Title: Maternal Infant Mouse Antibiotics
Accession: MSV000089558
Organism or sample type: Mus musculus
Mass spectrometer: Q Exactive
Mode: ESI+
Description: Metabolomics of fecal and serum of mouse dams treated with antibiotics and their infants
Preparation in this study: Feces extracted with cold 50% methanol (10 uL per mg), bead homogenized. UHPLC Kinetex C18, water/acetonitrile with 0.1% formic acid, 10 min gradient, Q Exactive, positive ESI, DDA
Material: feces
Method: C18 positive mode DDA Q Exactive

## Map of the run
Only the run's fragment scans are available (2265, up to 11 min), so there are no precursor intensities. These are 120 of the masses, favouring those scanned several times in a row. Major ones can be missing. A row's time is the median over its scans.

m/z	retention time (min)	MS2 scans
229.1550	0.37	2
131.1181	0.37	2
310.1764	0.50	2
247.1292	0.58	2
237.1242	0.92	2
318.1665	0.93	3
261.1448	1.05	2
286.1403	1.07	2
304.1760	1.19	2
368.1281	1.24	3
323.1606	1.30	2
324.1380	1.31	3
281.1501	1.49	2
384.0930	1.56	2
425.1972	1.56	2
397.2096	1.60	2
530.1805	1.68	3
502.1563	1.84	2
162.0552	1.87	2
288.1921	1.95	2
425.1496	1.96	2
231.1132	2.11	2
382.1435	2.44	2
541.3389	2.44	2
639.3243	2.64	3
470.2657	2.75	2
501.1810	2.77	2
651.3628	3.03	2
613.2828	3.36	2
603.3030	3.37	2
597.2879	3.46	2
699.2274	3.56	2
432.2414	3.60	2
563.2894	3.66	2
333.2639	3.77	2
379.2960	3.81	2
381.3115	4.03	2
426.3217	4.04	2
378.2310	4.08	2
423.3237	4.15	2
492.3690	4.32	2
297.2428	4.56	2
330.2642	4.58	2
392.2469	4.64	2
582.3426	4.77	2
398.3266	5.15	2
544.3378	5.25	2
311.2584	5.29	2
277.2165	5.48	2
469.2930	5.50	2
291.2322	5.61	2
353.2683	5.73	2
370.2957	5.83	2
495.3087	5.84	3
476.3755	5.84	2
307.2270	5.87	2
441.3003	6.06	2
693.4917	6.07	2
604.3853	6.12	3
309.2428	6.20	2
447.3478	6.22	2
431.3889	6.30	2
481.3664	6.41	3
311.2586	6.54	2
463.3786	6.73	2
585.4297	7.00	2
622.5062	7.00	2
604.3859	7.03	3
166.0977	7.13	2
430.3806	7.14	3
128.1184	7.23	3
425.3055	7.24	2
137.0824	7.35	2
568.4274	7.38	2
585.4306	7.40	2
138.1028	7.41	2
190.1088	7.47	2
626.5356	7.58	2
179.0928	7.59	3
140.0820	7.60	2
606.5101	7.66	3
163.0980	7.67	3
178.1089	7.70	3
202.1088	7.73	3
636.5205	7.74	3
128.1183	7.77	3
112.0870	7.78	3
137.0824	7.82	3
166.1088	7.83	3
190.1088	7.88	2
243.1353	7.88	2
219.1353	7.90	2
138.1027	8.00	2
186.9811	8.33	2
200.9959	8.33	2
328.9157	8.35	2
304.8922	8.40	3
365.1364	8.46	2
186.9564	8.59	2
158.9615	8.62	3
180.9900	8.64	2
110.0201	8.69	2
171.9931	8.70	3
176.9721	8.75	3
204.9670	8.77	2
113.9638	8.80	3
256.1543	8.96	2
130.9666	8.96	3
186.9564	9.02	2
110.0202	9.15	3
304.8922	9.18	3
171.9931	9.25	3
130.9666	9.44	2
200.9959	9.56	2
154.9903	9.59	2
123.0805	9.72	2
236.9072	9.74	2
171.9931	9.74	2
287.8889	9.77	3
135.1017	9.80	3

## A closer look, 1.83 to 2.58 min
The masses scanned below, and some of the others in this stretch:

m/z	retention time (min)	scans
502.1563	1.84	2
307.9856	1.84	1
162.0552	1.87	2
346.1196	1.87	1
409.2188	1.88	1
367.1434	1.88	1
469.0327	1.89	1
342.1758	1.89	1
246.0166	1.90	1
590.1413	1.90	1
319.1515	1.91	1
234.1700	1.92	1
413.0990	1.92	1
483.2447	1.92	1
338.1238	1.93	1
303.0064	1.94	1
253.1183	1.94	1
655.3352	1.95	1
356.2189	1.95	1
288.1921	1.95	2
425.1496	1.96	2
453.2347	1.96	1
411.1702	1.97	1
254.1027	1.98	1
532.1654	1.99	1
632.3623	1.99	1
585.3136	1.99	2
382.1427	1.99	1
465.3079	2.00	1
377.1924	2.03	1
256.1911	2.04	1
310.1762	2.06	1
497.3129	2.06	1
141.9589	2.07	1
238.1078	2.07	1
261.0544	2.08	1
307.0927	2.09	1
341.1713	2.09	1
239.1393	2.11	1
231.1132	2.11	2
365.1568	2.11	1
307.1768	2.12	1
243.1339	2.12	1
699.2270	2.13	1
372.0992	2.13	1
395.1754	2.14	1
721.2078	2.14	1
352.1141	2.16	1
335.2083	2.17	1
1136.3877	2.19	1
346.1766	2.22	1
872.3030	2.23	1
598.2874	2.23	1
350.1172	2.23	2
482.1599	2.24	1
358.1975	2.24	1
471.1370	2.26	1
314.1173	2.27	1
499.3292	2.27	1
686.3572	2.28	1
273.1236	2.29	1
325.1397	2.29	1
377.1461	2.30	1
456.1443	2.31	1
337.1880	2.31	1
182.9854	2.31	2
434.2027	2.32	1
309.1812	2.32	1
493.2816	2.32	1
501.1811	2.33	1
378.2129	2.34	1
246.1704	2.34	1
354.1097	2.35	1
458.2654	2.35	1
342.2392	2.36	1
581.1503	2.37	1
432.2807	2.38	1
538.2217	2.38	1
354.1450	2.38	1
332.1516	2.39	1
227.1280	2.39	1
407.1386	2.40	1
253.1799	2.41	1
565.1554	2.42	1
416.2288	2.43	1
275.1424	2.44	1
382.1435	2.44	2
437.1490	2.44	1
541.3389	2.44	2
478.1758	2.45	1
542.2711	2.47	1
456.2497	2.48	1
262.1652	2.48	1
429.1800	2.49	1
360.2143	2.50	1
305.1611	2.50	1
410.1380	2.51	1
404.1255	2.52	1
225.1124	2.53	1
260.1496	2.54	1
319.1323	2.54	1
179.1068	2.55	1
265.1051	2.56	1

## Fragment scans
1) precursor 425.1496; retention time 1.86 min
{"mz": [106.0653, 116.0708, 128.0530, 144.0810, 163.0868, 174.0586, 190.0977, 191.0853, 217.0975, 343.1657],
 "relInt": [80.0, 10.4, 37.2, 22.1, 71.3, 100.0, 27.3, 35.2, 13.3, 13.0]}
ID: Ion C18H25N4O6S+, likely [M+H]+ of C18H24N4O6S; structure open.

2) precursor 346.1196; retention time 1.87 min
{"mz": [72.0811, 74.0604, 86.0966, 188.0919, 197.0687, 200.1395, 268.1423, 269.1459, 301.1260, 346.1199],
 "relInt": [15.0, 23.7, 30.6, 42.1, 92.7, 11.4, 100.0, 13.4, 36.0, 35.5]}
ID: [M+Na]+ of C15H21N3O3S; best candidate, uncertain: CC1(C)SC(CNC(=O)C(N)c2ccccc2)NC1C(=O)O. Class: Carboxylic acids and derivatives. This ion alone may not settle the call.

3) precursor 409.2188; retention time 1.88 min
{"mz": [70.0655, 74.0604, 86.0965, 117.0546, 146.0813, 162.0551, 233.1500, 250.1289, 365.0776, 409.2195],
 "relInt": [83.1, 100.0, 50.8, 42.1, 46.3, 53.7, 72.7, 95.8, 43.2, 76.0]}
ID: Ion C17H33N2O9+, likely [M+H]+ of C17H32N2O9; structure open. A better scan would help confirm this.

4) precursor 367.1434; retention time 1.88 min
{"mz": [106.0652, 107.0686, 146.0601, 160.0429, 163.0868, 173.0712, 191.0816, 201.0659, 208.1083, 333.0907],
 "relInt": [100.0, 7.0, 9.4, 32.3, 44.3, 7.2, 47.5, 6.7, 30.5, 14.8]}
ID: Ion C16H23N4O4S+, likely [M+H]+ of C16H22N4O4S; structure open.

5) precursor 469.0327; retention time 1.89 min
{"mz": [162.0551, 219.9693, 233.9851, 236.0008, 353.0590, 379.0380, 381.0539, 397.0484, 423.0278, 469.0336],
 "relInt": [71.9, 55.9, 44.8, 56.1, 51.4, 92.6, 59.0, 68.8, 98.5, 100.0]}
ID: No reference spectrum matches. Formula: undetermined. Losses from the precursor: CH2O2 to 423.0278.

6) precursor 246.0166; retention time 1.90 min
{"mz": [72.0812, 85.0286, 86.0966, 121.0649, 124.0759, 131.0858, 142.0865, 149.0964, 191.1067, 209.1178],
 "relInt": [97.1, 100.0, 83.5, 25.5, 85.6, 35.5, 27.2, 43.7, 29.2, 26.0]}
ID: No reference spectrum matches. Formula: undetermined. Fragments with one fitting formula: 85.0286 C4H5O2+.

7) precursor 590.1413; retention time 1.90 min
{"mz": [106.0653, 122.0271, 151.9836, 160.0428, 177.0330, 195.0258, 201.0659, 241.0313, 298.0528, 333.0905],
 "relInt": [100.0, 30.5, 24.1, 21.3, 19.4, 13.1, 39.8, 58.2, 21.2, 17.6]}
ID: Assigned ions: 160.0428 C6H10NO2S+, 122.0271 C3H8NO2S+, 106.0653 C7H8N+. Ion C22H32N5O8S3+, likely [M+H]+ of C22H31N5O8S3; structure open.
Possible structures for C22H31N5O8S3 [M+H]+ (probability):
  CC1(C)SC(C(NC(=O)C(N)c2ccccc2)C(=O)NC(CSSCC(N)C(=O)O)C(=O)O)NC1C(=O)O (in silico), p=0.21
  something else, p=0.79

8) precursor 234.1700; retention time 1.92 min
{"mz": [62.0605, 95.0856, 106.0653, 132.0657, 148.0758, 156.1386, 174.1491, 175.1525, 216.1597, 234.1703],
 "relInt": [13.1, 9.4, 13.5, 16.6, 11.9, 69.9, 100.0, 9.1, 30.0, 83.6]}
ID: Ion formula C11H24NO4+; adduct and structure open.

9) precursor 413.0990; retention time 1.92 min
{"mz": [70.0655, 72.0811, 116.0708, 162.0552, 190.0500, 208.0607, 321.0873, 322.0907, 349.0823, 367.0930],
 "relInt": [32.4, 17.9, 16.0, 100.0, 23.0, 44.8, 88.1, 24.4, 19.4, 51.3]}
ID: Best ion formula, uncertain: C20H17N2O8+.

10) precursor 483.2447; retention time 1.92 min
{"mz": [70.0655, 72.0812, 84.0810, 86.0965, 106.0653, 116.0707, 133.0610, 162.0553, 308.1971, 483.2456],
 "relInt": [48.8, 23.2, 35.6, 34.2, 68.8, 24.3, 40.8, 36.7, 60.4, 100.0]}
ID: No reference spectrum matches. Formula: undetermined. Fragments with one fitting formula: 116.0707 C5H10NO2+, 106.0653 C7H8N+, 86.0965 C5H12N+, 84.0810 C5H10N+, 70.0655 C4H8N+. Often a marker: 86.0965 (leucine or isoleucine immonium), 84.0810 (lysine or pipecolate immonium), 70.0655 (proline immonium); isomers are possible.

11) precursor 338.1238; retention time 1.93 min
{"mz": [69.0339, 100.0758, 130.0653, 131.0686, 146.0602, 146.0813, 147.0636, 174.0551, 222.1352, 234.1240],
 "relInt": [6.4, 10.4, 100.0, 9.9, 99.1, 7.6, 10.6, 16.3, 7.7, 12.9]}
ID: Assigned product ions: 146.0602 C9H8NO+, 130.0653 C9H8N+. Ion C16H20NO7+, likely [M+H]+ of C16H19NO7; structure open.

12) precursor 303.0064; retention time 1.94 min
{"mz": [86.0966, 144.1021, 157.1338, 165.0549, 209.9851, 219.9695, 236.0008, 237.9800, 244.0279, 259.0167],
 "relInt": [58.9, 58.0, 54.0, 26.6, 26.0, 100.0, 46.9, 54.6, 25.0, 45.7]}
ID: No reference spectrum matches. Formula: undetermined. Losses from the precursor: CO2 to 259.0167. Fragments with one fitting formula: 86.0966 C5H12N+. Often a marker: 86.0966 (leucine or isoleucine immonium); isomers are possible.

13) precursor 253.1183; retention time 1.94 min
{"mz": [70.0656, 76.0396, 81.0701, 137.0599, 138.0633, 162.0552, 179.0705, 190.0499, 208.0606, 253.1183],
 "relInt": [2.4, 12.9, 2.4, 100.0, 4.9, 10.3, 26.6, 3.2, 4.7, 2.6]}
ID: Best ion formula, uncertain: C12H17N2O4+.

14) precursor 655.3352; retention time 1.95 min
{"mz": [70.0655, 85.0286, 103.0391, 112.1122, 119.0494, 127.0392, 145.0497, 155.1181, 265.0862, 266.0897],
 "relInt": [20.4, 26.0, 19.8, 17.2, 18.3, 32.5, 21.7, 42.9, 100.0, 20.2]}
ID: Ion C34H47N4O9+, likely [M+H]+ of C34H46N4O9; structure open. A better scan would help confirm this.

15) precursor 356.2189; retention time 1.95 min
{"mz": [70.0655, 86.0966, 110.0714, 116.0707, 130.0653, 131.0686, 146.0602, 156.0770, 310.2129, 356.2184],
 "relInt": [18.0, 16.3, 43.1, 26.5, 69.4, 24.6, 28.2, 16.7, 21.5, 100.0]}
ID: Ion formula C17H30N3O5+; adduct and structure open. A better scan would help confirm this.

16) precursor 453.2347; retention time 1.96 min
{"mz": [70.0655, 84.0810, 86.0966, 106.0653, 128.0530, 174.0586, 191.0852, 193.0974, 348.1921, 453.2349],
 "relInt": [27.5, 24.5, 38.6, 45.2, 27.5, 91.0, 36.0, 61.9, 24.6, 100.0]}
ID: Ion C21H33N4O7+, likely [M+H]+ of C21H32N4O7; structure open. Class: Polypeptides. A better scan would help confirm this.

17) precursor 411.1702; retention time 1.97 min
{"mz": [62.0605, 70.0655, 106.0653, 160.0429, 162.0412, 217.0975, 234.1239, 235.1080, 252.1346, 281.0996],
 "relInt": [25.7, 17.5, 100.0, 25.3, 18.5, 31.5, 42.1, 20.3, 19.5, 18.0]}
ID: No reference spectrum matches. Formula: undetermined. Fragments with one fitting formula: 162.0412 C6H4N5O+, 106.0653 C7H8N+, 70.0655 C4H8N+, 62.0605 C2H8NO+. Often a marker: 70.0655 (proline immonium); isomers are possible.

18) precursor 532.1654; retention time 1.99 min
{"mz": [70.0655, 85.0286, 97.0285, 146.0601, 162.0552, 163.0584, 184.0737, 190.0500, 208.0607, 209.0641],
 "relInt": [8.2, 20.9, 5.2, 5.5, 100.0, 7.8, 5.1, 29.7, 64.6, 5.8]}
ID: Peaks explained: 208.0607 C10H10NO4+, 190.0500 C10H8NO3+, 162.0552 C9H8NO2+. Ion C22H30NO14+, likely [M+H]+ of C22H29NO14; structure open.

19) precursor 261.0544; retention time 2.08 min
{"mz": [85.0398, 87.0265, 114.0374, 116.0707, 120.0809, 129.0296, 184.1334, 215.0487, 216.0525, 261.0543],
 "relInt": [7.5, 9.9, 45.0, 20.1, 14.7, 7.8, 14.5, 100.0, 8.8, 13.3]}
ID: Ion C9H13N2O5S+, likely [M+H]+ of C9H12N2O5S; structure open.
Possible structures for C9H12N2O5S [M+H]+ (probability):
  CC1(C)SC2C(C(=O)O)NC(=O)N2C1C(=O)O, p=0.34
  something else, p=0.66

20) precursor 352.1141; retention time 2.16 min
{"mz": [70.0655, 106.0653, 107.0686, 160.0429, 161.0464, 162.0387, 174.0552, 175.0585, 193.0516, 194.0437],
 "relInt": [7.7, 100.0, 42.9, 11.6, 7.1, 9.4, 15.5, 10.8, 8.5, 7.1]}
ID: Tentatively Ampicillin, CC1(C)SC2C(NC(=O)C(N)c3ccccc3)C(=O)N2C1C(=O)O or a related isomer (C16H19N3O4S, [M+H]+). What was isolated is the M+2 isotope of that ion.

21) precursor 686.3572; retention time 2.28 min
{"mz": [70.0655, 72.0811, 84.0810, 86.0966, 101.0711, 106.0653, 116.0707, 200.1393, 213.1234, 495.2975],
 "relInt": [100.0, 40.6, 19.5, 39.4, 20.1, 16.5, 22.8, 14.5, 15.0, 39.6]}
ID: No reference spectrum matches. Formula: undetermined. Fragments with one fitting formula: 116.0707 C5H10NO2+, 101.0711 C4H9N2O+, 86.0966 C5H12N+, 72.0811 C4H10N+, 70.0655 C4H8N+. Often a marker: 86.0966 (leucine or isoleucine immonium), 70.0655 (proline immonium); isomers are possible.

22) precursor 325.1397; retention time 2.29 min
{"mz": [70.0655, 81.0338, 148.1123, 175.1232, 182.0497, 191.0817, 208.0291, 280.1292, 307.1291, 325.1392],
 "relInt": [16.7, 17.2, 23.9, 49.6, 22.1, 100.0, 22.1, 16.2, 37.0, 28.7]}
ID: [M+H]+ of C15H20N2O6; probably Quinoxalinedione + 2Methyl +, Cc1cc2[nH]c(=O)c(=O)n(CC(O)C(O)C(O)CO)c2cc1C or a near isomer.
Possible structures for C15H20N2O6 [M+H]+ (probability):
  Quinoxalinedione + 2Methyl +, Cc1cc2[nH]c(=O)c(=O)n(CC(O)C(O)C(O)CO)c2cc1C, p=0.45
  Cc1cc2[nH]c(=O)c(=O)n(C(O)C(O)C(O)CCO)c2cc1C (in silico), p=0.04
  something else, p=0.51

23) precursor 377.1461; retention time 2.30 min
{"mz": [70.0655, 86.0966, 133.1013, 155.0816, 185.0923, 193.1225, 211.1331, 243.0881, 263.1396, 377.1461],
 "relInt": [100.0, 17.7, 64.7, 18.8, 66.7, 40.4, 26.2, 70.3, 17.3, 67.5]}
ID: Fragment formulas: 243.0881 C12H11N4O2+, 185.0923 C8H13N2O3+, 70.0655 C4H8N+. [M+H]+ of C17H20N4O6; best candidate, uncertain: Riboflavin, Cc1cc2nc3c(=O)[nH]c(=O)nc-3n(CC(O)C(O)C(O)CO)c2cc1C. Class: Pteridines and derivatives.
Possible structures for C17H20N4O6 [M+H]+ (probability):
  Riboflavin, Cc1cc2nc3c(=O)[nH]c(=O)nc-3n(CC(O)C(O)C(O)CO)c2cc1C, p=0.52
  Cc1cc2nc3[nH]c(=O)n(CC(O)C(O)C(O)CO)c(=O)c3nc2cc1C, p=0.11
  Cc1cccc2c1nc1c(=O)n(C)c(=O)nc-1n2CC(O)C(O)C(O)CO, p=0.07
  Cc1cc2nc(-c3nnco3)c(=O)n(CC(O)C(O)C(O)CO)c2cc1C, p=0.06
  Cc1ccc2c(nc3c(=O)[nH]c(=O)nc-3n2CC(O)C(O)C(O)CO)c1C, p=0.05
  something else, p=0.19

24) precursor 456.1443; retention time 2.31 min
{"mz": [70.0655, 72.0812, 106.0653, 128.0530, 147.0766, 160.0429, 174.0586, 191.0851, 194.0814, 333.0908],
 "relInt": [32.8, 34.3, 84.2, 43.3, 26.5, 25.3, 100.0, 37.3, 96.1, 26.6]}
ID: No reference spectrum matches. Ranked ion formulas (unconfirmed): C19H26N3O8S+, score 0.67. The first would be C19H25N3O8S as [M+H]+. Fragments with one fitting formula: 147.0766 C5H11N2O3+, 106.0653 C7H8N+, 72.0812 C4H10N+, 70.0655 C4H8N+. Often a marker: 70.0655 (proline immonium); isomers are possible.

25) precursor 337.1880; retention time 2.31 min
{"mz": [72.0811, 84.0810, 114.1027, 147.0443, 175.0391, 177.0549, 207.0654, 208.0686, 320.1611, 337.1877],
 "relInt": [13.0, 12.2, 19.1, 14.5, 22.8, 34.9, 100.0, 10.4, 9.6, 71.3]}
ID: Assigned product ions: 207.0654 C11H11O4+, 177.0549 C10H9O3+. [M+H]+ of C16H24N4O4; probably Sinapoylagmatine, COc1cc(C=CC(=O)NCCCCN=C(N)N)cc(OC)c1O or a near isomer. Class: Cinnamic acids and derivatives.
Possible structures for C16H24N4O4 [M+H]+ (probability):
  Sinapoylagmatine, COc1cc(C=CC(=O)NCCCCN=C(N)N)cc(OC)c1O, p=0.32
  something else, p=0.68

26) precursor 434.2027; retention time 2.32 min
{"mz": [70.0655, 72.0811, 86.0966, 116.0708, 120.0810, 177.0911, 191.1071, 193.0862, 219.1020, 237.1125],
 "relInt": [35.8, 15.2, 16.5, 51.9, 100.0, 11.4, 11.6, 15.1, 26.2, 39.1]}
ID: Ion formula C19H32NO10+; adduct and structure open. A better scan would help confirm this.

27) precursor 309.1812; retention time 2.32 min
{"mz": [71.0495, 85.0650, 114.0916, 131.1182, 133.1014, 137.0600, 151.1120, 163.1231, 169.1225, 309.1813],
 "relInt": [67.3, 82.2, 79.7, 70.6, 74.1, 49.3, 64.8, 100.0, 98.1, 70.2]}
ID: Ion C16H25N2O4+, likely [M+H]+ of C16H24N2O4; structure open. Class: Phenols. A better scan would help confirm this.
Possible structures for C16H24N2O4 [M+H]+ (probability):
  COc1cc(CCC(=O)NCCCCNC(C)=O)ccc1O (in silico), p=0.20
  something else, p=0.80

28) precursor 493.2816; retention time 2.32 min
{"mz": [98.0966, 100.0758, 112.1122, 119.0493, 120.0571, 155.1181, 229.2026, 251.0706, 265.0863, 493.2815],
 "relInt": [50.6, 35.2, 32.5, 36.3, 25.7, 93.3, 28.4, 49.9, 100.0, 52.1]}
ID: Tentatively O=C1C2c3cc(ccc3OC2c2ccc(O)cc2)C2CC(O)=NCCCN1CCCCNCCCN2 or a related isomer (C28H36N4O4, [M+H]+). Class: 2-arylbenzofuran flavonoids.
Possible structures for C28H36N4O4 [M+H]+ (probability):
  O=C1C2c3cc(ccc3OC2c2ccc(O)cc2)C2CC(O)=NCCCN1CCCCNCCCN2, p=0.37
  O=C1CC2NCCCCNCCCN(CCCN1)C(=O)C1c3cc2ccc3OC1c1ccc(O)cc1, p=0.08
  O=C1CC2NCCCNCCCCN(CCCN1)C(=O)C=Cc1ccc(O)c(c1)Oc1ccc2cc1, p=0.08
  O=C1CC2NCCCNCCCCN(CCCN1)C(=O)C1c3c(cccc32)OC1c1ccc(O)cc1, p=0.06
  something else, p=0.41

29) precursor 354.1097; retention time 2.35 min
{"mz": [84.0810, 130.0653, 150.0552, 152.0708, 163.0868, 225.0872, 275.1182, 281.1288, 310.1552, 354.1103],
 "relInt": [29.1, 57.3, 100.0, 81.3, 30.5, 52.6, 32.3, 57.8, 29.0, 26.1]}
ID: Likely metal adduct ion.

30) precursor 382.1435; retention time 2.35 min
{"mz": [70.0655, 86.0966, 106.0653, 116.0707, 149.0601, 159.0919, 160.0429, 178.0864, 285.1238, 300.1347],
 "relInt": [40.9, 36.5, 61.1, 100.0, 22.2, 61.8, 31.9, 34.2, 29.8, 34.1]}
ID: Ion C17H24N3O5S+, likely [M+H]+ of C17H23N3O5S; structure open.
Possible structures for C17H23N3O5S [M+H]+ (probability):
  Cys-Tyr-Pro, NC(CS)C(=O)NC(Cc1ccc(O)cc1)C(=O)N1CCCC1C(=O)O, p=0.14
  CC1(C)SC(CC(NC(=O)C(N)c2ccccc2)C(=O)O)NC1C(=O)O, p=0.05
  NC(C(=O)NC(CS)C(=O)N1CCCC1C(=O)O)C(O)c1ccccc1 (in silico), p=0.03
  something else, p=0.78

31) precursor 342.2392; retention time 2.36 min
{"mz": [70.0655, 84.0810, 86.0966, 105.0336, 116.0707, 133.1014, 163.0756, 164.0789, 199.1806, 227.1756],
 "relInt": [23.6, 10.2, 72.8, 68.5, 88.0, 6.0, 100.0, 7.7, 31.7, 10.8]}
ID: Tentatively Ile-Ile-Pro, CCC(C)C(N)C(=O)NC(C(=O)N1CCCC1C(=O)O)C(C)CC or a related isomer (C17H31N3O4, [M+H]+).
Possible structures for C17H31N3O4 [M+H]+ (probability):
  Ile-Ile-Pro, CCC(C)C(N)C(=O)NC(C(=O)N1CCCC1C(=O)O)C(C)CC, p=0.06
  Ile-Leu-Pro, CCC(C)C(N)C(=O)NC(CC(C)C)C(=O)N1CCCC1C(=O)O, p=0.04
  something else, p=0.90

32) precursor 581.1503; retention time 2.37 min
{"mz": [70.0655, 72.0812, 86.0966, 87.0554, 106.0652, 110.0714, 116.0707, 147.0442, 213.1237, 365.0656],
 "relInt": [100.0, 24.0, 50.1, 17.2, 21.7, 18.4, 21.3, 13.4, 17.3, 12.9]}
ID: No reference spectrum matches. Formula: undetermined. Fragments with one fitting formula: 116.0707 C5H10NO2+, 106.0652 C7H8N+, 86.0966 C5H12N+, 72.0812 C4H10N+, 70.0655 C4H8N+. Often a marker: 86.0966 (leucine or isoleucine immonium), 70.0655 (proline immonium); isomers are possible.

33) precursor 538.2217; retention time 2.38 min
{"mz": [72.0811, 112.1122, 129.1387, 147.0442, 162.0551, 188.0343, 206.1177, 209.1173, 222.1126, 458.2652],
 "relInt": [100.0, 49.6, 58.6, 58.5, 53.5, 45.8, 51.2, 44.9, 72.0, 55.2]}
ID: Ion C25H36N3O8S+, likely [M+H]+ of C25H35N3O8S; structure open. A better scan would help confirm this.

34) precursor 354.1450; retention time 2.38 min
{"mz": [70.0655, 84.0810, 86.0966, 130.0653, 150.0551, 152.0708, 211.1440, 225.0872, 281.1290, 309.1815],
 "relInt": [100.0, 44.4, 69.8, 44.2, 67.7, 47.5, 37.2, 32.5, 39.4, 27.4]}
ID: Ion C19H20N3O4+, likely [M+H]+ of C19H19N3O4; structure open.
Possible structures for C19H19N3O4 [M+H]+ (probability):
  Cc1ncc(CO)c(C2NC(C(=O)O)Cc3c2[nH]c2ccccc32)c1O, p=0.36
  Cc1ncc(CO)c(C=NC(Cc2c[nH]c3ccccc23)C(=O)O)c1O, p=0.09
  O=C(O)C1=CC(=CC=NC(Cc2c[nH]c3ccccc23)C(=O)O)CCN1, p=0.07
  something else, p=0.48

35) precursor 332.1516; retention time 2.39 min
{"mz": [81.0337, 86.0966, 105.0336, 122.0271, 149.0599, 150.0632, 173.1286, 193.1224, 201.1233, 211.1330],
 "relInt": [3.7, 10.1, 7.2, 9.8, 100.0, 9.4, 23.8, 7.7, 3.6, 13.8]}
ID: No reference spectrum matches. Formula: undetermined. Fragments with one fitting formula: 86.0966 C5H12N+.

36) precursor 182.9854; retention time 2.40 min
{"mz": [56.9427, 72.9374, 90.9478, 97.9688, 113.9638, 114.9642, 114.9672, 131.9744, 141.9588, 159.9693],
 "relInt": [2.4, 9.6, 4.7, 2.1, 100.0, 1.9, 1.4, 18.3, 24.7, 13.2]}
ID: Likely inorganic or metal-containing ion.

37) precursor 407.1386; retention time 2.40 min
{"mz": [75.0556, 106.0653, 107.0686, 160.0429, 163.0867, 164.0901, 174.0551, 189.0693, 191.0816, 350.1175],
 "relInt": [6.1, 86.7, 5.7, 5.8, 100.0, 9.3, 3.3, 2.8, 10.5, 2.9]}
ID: Tentatively CNC(=O)NC(C(=O)NC1C(=O)N2C1SC(C)(C)C2C(=O)O)c1ccccc1 or a related isomer (C18H22N4O5S, [M+H]+). Class: Peptidomimetics.

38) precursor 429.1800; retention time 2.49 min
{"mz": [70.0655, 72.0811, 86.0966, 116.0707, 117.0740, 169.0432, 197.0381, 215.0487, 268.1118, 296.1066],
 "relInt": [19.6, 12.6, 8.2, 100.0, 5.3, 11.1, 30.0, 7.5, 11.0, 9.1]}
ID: Best ion formula, uncertain: C18H29N4O6S+.

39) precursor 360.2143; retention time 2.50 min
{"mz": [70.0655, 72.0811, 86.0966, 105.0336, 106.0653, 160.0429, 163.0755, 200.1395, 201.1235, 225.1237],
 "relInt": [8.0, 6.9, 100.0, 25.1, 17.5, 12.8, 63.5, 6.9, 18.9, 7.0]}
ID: Best ion formula, uncertain: C16H30N3O6+. This ion alone may not settle the call.

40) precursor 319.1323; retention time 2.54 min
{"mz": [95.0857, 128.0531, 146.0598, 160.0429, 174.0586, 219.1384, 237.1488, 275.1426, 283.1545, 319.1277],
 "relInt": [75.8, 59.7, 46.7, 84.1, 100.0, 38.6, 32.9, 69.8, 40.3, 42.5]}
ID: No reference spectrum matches. Ranked ion formulas (unconfirmed): C13H23N2O5S+, score 0.35. Losses from the precursor: HCl to 283.1545, CO2 to 275.1426. Fragments with one fitting formula: 146.0598 C9H8NO+, 95.0857 C7H11+.

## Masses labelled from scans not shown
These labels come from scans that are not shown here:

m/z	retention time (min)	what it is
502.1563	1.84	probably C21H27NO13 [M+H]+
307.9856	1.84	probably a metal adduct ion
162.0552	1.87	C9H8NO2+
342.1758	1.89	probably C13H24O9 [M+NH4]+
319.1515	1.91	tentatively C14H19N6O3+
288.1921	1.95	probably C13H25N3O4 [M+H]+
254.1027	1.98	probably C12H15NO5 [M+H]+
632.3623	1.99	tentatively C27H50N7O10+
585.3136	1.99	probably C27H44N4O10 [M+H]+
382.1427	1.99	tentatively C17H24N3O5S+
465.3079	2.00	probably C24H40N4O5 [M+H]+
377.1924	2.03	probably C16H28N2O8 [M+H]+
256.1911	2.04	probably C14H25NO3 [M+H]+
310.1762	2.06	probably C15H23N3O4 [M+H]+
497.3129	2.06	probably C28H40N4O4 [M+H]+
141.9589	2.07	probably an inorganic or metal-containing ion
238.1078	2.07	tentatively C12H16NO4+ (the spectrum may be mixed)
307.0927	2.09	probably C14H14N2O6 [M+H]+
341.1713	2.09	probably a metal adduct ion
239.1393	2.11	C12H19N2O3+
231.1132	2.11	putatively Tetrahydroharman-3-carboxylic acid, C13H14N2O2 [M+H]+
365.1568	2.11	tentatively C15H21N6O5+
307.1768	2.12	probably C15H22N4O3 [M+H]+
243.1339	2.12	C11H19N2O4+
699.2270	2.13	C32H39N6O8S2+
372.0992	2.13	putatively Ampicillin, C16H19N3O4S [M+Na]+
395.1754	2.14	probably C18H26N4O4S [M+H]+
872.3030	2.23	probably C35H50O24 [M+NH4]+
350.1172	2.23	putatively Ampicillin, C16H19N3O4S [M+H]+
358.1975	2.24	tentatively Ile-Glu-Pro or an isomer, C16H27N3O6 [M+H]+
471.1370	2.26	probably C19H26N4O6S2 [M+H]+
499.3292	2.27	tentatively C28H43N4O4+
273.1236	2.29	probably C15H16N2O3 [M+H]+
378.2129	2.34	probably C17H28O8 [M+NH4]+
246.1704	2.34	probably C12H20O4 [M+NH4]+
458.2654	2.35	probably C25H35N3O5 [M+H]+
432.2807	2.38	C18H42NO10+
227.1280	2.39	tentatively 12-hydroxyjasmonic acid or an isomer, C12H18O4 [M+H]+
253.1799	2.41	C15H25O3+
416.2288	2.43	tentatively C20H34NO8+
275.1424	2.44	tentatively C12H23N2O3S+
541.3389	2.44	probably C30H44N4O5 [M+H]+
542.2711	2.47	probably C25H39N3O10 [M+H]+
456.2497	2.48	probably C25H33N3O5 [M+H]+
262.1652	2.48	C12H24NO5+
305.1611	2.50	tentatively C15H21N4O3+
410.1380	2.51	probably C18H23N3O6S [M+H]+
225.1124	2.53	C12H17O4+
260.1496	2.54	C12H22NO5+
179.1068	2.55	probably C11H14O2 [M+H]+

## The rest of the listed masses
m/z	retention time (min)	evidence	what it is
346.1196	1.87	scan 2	tentatively CC1(C)SC(CNC(=O)C(N)c2ccccc2)NC1C(=O)O, C15H21N3O3S [M+Na]+
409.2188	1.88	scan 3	probably C17H32N2O9 [M+H]+
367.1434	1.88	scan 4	probably C16H22N4O4S [M+H]+
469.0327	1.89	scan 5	unassigned
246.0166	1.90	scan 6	unassigned
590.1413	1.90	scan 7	probably C22H31N5O8S3 [M+H]+
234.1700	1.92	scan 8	C11H24NO4+
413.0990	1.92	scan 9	tentatively C20H17N2O8+
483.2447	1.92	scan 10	unassigned
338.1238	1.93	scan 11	probably C16H19NO7 [M+H]+
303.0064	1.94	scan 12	unassigned
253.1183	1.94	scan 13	tentatively C12H17N2O4+
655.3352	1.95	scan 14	probably C34H46N4O9 [M+H]+
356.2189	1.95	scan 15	probably C17H30N3O5+
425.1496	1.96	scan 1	probably C18H24N4O6S [M+H]+
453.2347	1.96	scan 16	probably C21H32N4O7 [M+H]+
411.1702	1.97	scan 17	unassigned
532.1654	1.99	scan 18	probably C22H29NO14 [M+H]+
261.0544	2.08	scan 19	probably C9H12N2O5S [M+H]+
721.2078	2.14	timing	probably [2M+Na]+ of the molecule that gives 372.0992 (putatively Ampicillin)
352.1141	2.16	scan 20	perhaps an isotope peak of C16H20N3O4S+
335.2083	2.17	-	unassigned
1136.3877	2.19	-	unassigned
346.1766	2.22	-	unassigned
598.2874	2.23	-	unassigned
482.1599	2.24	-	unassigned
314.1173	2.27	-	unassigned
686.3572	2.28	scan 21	unassigned
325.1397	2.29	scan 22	likely Quinoxalinedione + 2Methyl + or an isomer, C15H20N2O6 [M+H]+
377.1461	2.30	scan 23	tentatively Riboflavin, C17H20N4O6 [M+H]+
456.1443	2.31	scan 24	unassigned
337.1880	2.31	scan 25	likely Sinapoylagmatine or an isomer, C16H24N4O4 [M+H]+
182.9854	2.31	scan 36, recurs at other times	probably an inorganic or metal-containing ion (perhaps background, or a peak's tail)
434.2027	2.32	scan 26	probably C19H32NO10+
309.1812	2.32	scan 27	probably C16H24N2O4 [M+H]+
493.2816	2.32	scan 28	tentatively O=C1C2c3cc(ccc3OC2c2ccc(O)cc2)C2CC(O)=NCCCN1CCCCNCCCN2 or an isomer, C28H36N4O4 [M+H]+
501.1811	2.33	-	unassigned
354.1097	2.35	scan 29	probably a metal adduct ion
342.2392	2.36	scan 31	tentatively Ile-Ile-Pro or an isomer, C17H31N3O4 [M+H]+
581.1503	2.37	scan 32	unassigned
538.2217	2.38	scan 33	probably C25H35N3O8S [M+H]+
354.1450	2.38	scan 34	probably C19H19N3O4 [M+H]+
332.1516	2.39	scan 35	unassigned
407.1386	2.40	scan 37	tentatively CNC(=O)NC(C(=O)NC1C(=O)N2C1SC(C)(C)C2C(=O)O)c1ccccc1 or an isomer, C18H22N4O5S [M+H]+
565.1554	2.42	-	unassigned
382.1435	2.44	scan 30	probably C17H23N3O5S [M+H]+
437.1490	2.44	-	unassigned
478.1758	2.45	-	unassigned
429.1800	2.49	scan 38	tentatively C18H29N4O6S+
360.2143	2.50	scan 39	tentatively C16H30N3O6+
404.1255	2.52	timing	probably [M+Na]+ of the molecule that gives 382.1435 (C17H23N3O5S)
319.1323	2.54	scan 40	unassigned
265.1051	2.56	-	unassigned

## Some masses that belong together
- At 2.13 min, 2 masses probably come from one molecule, putatively Ampicillin (C16H19N3O4S): 372.0992 [M+Na]+ and 721.2078 [2M+Na]+.
- At 2.44 min, 2 masses probably come from one molecule, C17H23N3O5S: 382.1435 [M+H]+ and 404.1255 [M+Na]+.